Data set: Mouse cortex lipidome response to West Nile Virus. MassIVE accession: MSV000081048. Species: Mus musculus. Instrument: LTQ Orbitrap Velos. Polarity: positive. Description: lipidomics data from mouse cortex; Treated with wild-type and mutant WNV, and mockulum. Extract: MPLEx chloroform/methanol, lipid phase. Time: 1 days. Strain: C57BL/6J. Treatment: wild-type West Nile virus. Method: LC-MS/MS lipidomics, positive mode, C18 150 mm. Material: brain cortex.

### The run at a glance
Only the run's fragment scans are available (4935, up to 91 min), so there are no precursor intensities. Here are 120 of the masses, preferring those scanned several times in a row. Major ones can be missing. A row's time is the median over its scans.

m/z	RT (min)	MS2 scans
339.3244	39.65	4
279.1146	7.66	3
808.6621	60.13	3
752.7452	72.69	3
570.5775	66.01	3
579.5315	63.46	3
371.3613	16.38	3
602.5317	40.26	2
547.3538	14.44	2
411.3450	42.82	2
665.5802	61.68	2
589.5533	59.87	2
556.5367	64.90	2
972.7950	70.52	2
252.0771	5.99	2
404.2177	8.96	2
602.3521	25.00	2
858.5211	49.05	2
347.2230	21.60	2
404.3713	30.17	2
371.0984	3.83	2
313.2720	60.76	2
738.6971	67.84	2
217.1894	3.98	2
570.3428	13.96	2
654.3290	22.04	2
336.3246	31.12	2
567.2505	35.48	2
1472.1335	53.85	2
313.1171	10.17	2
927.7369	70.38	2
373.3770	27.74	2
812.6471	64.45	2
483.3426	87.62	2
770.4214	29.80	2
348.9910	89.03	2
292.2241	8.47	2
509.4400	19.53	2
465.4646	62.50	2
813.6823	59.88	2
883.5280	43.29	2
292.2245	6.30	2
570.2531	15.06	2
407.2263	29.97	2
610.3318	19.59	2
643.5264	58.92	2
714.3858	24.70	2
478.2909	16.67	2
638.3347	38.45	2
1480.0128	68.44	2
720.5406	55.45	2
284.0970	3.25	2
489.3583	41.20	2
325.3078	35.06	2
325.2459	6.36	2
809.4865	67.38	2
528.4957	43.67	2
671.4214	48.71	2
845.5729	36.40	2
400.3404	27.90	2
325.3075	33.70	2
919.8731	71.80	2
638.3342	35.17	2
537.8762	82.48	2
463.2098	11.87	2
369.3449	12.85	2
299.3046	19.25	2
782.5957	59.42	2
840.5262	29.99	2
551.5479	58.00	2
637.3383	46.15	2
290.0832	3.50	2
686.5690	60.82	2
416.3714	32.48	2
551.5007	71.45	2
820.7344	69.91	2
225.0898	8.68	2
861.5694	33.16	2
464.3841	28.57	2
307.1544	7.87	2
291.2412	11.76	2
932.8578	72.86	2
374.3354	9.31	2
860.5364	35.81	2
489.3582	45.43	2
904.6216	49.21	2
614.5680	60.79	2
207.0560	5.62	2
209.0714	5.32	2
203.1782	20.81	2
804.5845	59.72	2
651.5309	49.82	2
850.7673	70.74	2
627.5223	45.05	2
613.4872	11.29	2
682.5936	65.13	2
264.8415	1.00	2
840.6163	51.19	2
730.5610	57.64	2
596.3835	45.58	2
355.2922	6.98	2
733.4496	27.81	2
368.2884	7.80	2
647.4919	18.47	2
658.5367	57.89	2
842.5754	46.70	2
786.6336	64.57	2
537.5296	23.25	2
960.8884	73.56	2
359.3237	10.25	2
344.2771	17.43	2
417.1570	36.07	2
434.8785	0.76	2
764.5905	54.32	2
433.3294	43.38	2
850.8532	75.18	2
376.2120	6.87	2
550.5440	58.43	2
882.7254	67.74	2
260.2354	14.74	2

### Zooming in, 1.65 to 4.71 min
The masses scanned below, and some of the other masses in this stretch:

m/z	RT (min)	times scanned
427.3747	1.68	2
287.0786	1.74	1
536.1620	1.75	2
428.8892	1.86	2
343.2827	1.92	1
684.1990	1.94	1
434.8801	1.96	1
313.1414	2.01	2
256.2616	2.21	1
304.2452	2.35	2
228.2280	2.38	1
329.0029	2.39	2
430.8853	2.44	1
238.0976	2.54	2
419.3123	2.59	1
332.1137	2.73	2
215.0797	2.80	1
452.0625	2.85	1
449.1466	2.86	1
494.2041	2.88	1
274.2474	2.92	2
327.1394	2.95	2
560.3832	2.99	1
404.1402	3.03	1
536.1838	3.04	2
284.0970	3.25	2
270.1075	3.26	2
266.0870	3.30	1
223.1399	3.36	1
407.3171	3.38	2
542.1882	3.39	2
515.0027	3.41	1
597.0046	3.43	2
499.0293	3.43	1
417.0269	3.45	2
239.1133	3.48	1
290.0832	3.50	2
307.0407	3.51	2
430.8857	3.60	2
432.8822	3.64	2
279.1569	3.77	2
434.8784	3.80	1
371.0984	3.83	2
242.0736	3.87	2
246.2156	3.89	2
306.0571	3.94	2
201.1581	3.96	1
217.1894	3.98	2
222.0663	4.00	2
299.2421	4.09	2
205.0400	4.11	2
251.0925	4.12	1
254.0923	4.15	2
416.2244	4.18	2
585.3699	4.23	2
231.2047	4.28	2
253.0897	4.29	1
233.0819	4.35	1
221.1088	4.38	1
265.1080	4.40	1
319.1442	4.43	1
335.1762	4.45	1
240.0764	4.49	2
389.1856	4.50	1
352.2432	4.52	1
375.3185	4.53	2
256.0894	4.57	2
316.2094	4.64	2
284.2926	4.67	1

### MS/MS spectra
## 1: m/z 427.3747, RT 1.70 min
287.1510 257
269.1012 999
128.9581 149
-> Ion formula C26H51O4+; adduct and structure open. This scan alone may not settle the call. Much of the strong signal is not assigned to this ion.

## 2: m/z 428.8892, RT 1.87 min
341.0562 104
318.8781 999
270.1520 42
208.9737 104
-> [M+H]+ of C9H15Cl6O4P, probably Tris(1,3-dichloro-2-propyl) phosphate, O=P(OC(CCl)CCl)(OC(CCl)CCl)OC(CCl)CCl. Estimated probability 0.75. Class: Organic phosphoric acids and derivatives. This scan alone may not settle the call.
Ranked candidates for C9H15Cl6O4P [M+H]+: Tris(1,3-dichloro-2-propyl) phosphate, O=P(OC(CCl)CCl)(OC(CCl)CCl)OC(CCl)CCl 0.75; none of these 0.25

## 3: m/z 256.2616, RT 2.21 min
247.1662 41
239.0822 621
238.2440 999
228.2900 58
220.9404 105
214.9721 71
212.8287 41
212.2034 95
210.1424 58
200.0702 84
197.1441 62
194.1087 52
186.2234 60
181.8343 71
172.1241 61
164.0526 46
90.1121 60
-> Best ion formula, uncertain: C16H34NO+. This scan alone may not settle the call. Much of the strong signal is not assigned to this ion.

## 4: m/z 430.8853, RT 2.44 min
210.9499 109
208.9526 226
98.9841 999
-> Likely inorganic or metal-containing ion. Estimated probability 0.80.

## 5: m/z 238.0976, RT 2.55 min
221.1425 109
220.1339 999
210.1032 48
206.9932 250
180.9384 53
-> Ion formula C13H17ClNO+; adduct and structure open. This scan alone may not settle the call. Much of the strong signal is not assigned to this ion.

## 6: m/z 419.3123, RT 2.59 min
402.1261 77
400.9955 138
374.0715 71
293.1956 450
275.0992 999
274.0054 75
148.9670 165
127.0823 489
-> Best ion formula, uncertain: C26H43O4+. This scan alone may not settle the call. Much of the strong signal is not assigned to this ion.

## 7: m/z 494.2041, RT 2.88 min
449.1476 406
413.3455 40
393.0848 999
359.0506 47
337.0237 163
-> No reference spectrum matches. Tentative formulas, best first: C21H38NO8P2+, score 0.18. Mass differences fit C2H7N to 449.1476.

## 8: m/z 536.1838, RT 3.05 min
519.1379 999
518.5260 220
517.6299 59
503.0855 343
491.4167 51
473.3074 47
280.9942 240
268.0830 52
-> Likely siloxane background ion. This scan alone may not settle the call. Estimated probability 0.93.

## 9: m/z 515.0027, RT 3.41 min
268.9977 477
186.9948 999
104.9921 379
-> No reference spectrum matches. Tentative formulas, best first: C17H11N2O17+, score 0.12.

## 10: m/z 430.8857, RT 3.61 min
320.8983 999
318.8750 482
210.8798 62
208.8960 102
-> Likely inorganic or metal-containing ion. Estimated probability 0.65.

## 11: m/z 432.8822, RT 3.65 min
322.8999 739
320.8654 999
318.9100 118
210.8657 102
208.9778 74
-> Likely inorganic or metal-containing ion. Estimated probability 0.80.

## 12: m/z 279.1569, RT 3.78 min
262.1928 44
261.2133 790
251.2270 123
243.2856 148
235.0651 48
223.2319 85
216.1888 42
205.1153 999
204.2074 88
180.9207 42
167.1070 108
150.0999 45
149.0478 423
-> Best ion formula, uncertain: C16H23O4+. This scan alone may not settle the call. Much of the strong signal is not assigned to this ion.

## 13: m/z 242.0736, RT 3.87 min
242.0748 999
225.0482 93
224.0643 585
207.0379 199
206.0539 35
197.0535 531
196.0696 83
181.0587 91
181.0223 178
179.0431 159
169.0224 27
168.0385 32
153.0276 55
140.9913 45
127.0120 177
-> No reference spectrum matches. Tentative formulas, best first: C7H13N3NaO5+, score 0.49. Mass differences fit NH3 to 225.0482, H2O to 224.0643, H2O + NH3 to 207.0379, CH3NO to 197.0535.

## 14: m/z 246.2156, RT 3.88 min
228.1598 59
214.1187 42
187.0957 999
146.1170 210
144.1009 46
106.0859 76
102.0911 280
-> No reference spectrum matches. Formula: undetermined. Fragments with one fitting formula: 106.0859 C4H12NO2+, 102.0911 C5H12NO+.

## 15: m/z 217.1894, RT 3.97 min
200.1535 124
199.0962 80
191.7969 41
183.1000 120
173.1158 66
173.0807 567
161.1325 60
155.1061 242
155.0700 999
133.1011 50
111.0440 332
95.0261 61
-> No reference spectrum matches. Formula: undetermined.

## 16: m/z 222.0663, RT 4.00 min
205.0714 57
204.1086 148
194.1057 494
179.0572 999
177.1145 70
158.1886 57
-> Ion formula C12H13ClNO+; adduct and structure open. This scan alone may not settle the call. Much of the strong signal is not assigned to this ion.

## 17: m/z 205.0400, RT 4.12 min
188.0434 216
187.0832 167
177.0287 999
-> Ion formula C12H10ClO+; adduct and structure open. This scan alone may not settle the call. Much of the strong signal is not assigned to this ion.

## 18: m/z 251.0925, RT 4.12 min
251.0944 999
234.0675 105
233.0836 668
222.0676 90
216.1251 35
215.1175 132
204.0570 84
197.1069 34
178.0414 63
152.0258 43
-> Ion C13H16ClN2O+, likely [M+H]+ of C13H15ClN2O; structure open. Estimated probability 0.86.
Peak assignments: 152.0258: C8H7ClN+ (C5H9NO lost); 178.0414: C10H9ClN+ (C3H7NO lost); 197.1069: C13H13N2+; 204.0570: C12H11ClN+ (CH5NO lost); 215.1175: C13H15N2O+ (HCl lost); 222.0676: C12H13ClNO+ (CH3N lost); 233.0836: C13H14ClN2+ (H2O lost); 234.0675: C13H13ClNO+ (NH3 lost); 251.0944: C13H16ClN2O+ (precursor)

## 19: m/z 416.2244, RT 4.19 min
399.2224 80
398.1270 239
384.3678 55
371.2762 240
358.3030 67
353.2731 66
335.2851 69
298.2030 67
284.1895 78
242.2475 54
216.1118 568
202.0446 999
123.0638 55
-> Ion formula C20H34NO8+; adduct and structure open. This scan alone may not settle the call. Much of the strong signal is not assigned to this ion.

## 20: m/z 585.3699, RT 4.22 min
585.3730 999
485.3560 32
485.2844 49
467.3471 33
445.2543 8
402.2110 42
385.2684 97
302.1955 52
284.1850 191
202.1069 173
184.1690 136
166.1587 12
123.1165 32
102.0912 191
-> Ion C30H53N2O9+, likely [M+H]+ of C30H52N2O9; structure open. Estimated probability 0.71.
Peak assignments: 102.0912: C5H12NO+; 123.1165: C9H15+; 166.1587: C11H20N+; 184.1690: C11H22NO+; 202.1069: C9H16NO4+; 284.1850: C15H26NO4+; 302.1955: C15H28NO5+; 385.2684: C20H37N2O5+; 402.2110: C19H32NO8+ (C11H21NO lost); 445.2543: C21H37N2O8+ (C9H16O lost); 467.3471: C26H47N2O5+ (C4H6O4 lost); 485.2844: C24H41N2O8+ (C6H12O lost); 485.3560: C26H49N2O6+ (C4H4O3 lost); 585.3730: C30H53N2O9+ (precursor)

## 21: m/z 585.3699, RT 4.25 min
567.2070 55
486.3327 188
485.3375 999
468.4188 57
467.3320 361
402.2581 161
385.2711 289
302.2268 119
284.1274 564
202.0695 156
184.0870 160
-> Best ion formula, uncertain: C30H53N2O9+. This scan alone may not settle the call. Estimated probability 0.73.
Peak assignments: 184.0870: C13H12O+•; 202.0695: C8H12NO5+; 284.1274: C17H18NO3+; 467.3320: C22H47N2O8+ (C8H6O lost); 485.3375: C29H45N2O4+

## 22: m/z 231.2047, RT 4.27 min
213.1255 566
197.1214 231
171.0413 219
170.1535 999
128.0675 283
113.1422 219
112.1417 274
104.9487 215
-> Ion formula C12H27N2O2+; adduct and structure open. This scan alone may not settle the call.

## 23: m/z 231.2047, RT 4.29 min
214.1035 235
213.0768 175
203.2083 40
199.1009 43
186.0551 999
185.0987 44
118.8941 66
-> Best ion formula, uncertain: C12H27N2O2+. This scan alone may not settle the call. Much of the strong signal is not assigned to this ion.

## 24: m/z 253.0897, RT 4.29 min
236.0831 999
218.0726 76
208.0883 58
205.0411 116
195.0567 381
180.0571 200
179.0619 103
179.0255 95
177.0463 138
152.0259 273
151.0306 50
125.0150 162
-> Reads as calcium adduct ion (CaC10H19N3S+). Estimated probability 0.63.

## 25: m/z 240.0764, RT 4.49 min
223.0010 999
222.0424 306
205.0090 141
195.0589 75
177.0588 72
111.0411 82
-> Ion formula C12H15ClNO2+; adduct and structure open. This scan alone may not settle the call. Much of the strong signal is not assigned to this ion.

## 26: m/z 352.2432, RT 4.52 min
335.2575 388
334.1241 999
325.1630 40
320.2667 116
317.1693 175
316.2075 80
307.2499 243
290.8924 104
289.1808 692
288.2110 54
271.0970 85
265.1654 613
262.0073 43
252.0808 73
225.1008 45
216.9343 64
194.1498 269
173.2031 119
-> Ion formula C18H35NNaO4+; adduct and structure open. Another ion of the same compound would help confirm this.

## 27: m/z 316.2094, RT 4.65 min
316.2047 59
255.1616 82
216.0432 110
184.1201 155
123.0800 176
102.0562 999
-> Best ion formula, uncertain: C16H30NO5+. This scan alone may not settle the call.

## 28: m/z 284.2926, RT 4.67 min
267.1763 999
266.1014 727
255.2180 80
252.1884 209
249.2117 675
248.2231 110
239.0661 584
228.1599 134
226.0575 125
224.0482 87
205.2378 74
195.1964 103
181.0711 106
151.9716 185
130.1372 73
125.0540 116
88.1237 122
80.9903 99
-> Best ion formula, uncertain: C18H38NO+.

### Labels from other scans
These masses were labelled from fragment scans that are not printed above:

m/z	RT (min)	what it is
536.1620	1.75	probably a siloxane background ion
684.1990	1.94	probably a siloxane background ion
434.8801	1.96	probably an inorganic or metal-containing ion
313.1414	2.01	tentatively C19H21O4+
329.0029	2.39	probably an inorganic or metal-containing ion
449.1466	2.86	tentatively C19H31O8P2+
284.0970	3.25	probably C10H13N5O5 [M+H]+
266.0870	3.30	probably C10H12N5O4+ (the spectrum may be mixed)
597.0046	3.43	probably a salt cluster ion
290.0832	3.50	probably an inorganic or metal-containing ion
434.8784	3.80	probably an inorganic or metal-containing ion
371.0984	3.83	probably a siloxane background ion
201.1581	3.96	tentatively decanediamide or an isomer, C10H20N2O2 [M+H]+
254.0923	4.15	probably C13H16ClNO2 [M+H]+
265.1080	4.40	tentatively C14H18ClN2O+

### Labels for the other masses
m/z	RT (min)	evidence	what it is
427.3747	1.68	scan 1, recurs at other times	probably C26H51O4+ (the spectrum may be mixed) (perhaps background, or a peak's tail)
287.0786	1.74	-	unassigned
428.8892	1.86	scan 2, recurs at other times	likely Tris(1,3-dichloro-2-propyl) phosphate, C9H15Cl6O4P [M+H]+, usually a lab contaminant (perhaps background, or a peak's tail)
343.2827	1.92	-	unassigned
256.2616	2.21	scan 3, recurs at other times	tentatively C16H34NO+ (the spectrum may be mixed) (perhaps background, or a peak's tail)
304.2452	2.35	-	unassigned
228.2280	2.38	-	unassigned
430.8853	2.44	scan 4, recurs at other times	probably an inorganic or metal-containing ion (perhaps background, or a peak's tail)
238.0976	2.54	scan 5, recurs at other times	probably C13H17ClNO+ (the spectrum may be mixed) (perhaps background, or a peak's tail)
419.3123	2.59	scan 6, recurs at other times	tentatively C26H43O4+ (the spectrum may be mixed) (perhaps background, or a peak's tail)
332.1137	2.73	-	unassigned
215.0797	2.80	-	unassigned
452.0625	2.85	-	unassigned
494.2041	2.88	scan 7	unassigned
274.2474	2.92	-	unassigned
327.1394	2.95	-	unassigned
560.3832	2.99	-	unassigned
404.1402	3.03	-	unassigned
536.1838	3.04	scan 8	probably a siloxane background ion
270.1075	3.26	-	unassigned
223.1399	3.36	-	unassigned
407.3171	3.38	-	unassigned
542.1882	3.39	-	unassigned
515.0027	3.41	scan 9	unassigned
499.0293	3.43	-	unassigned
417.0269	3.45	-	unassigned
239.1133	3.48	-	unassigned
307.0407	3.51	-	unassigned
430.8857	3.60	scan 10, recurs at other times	probably an inorganic or metal-containing ion (perhaps background, or a peak's tail)
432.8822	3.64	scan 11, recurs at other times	probably an inorganic or metal-containing ion (perhaps background, or a peak's tail)
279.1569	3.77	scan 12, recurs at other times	tentatively C16H23O4+ (the spectrum may be mixed) (perhaps background, or a peak's tail)
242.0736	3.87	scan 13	unassigned
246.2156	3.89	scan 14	unassigned
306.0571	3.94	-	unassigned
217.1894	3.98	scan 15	unassigned
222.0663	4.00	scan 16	probably C12H13ClNO+ (the spectrum may be mixed)
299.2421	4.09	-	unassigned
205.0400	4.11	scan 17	probably C12H10ClO+ (the spectrum may be mixed)
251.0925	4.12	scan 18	probably C13H15ClN2O [M+H]+
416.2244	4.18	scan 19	probably C20H34NO8+ (the spectrum may be mixed)
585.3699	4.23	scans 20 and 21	probably C30H52N2O9 [M+H]+
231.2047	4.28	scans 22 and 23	probably C12H27N2O2+
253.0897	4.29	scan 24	probably a calcium adduct ion
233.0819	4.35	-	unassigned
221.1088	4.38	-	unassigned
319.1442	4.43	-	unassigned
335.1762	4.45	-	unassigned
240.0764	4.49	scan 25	probably C12H15ClNO2+ (the spectrum may be mixed)
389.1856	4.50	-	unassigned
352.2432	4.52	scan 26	probably C18H35NNaO4+
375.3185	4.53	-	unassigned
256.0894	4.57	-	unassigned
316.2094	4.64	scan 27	tentatively C16H30NO5+
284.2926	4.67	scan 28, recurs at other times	tentatively C18H38NO+ (perhaps background, or a peak's tail)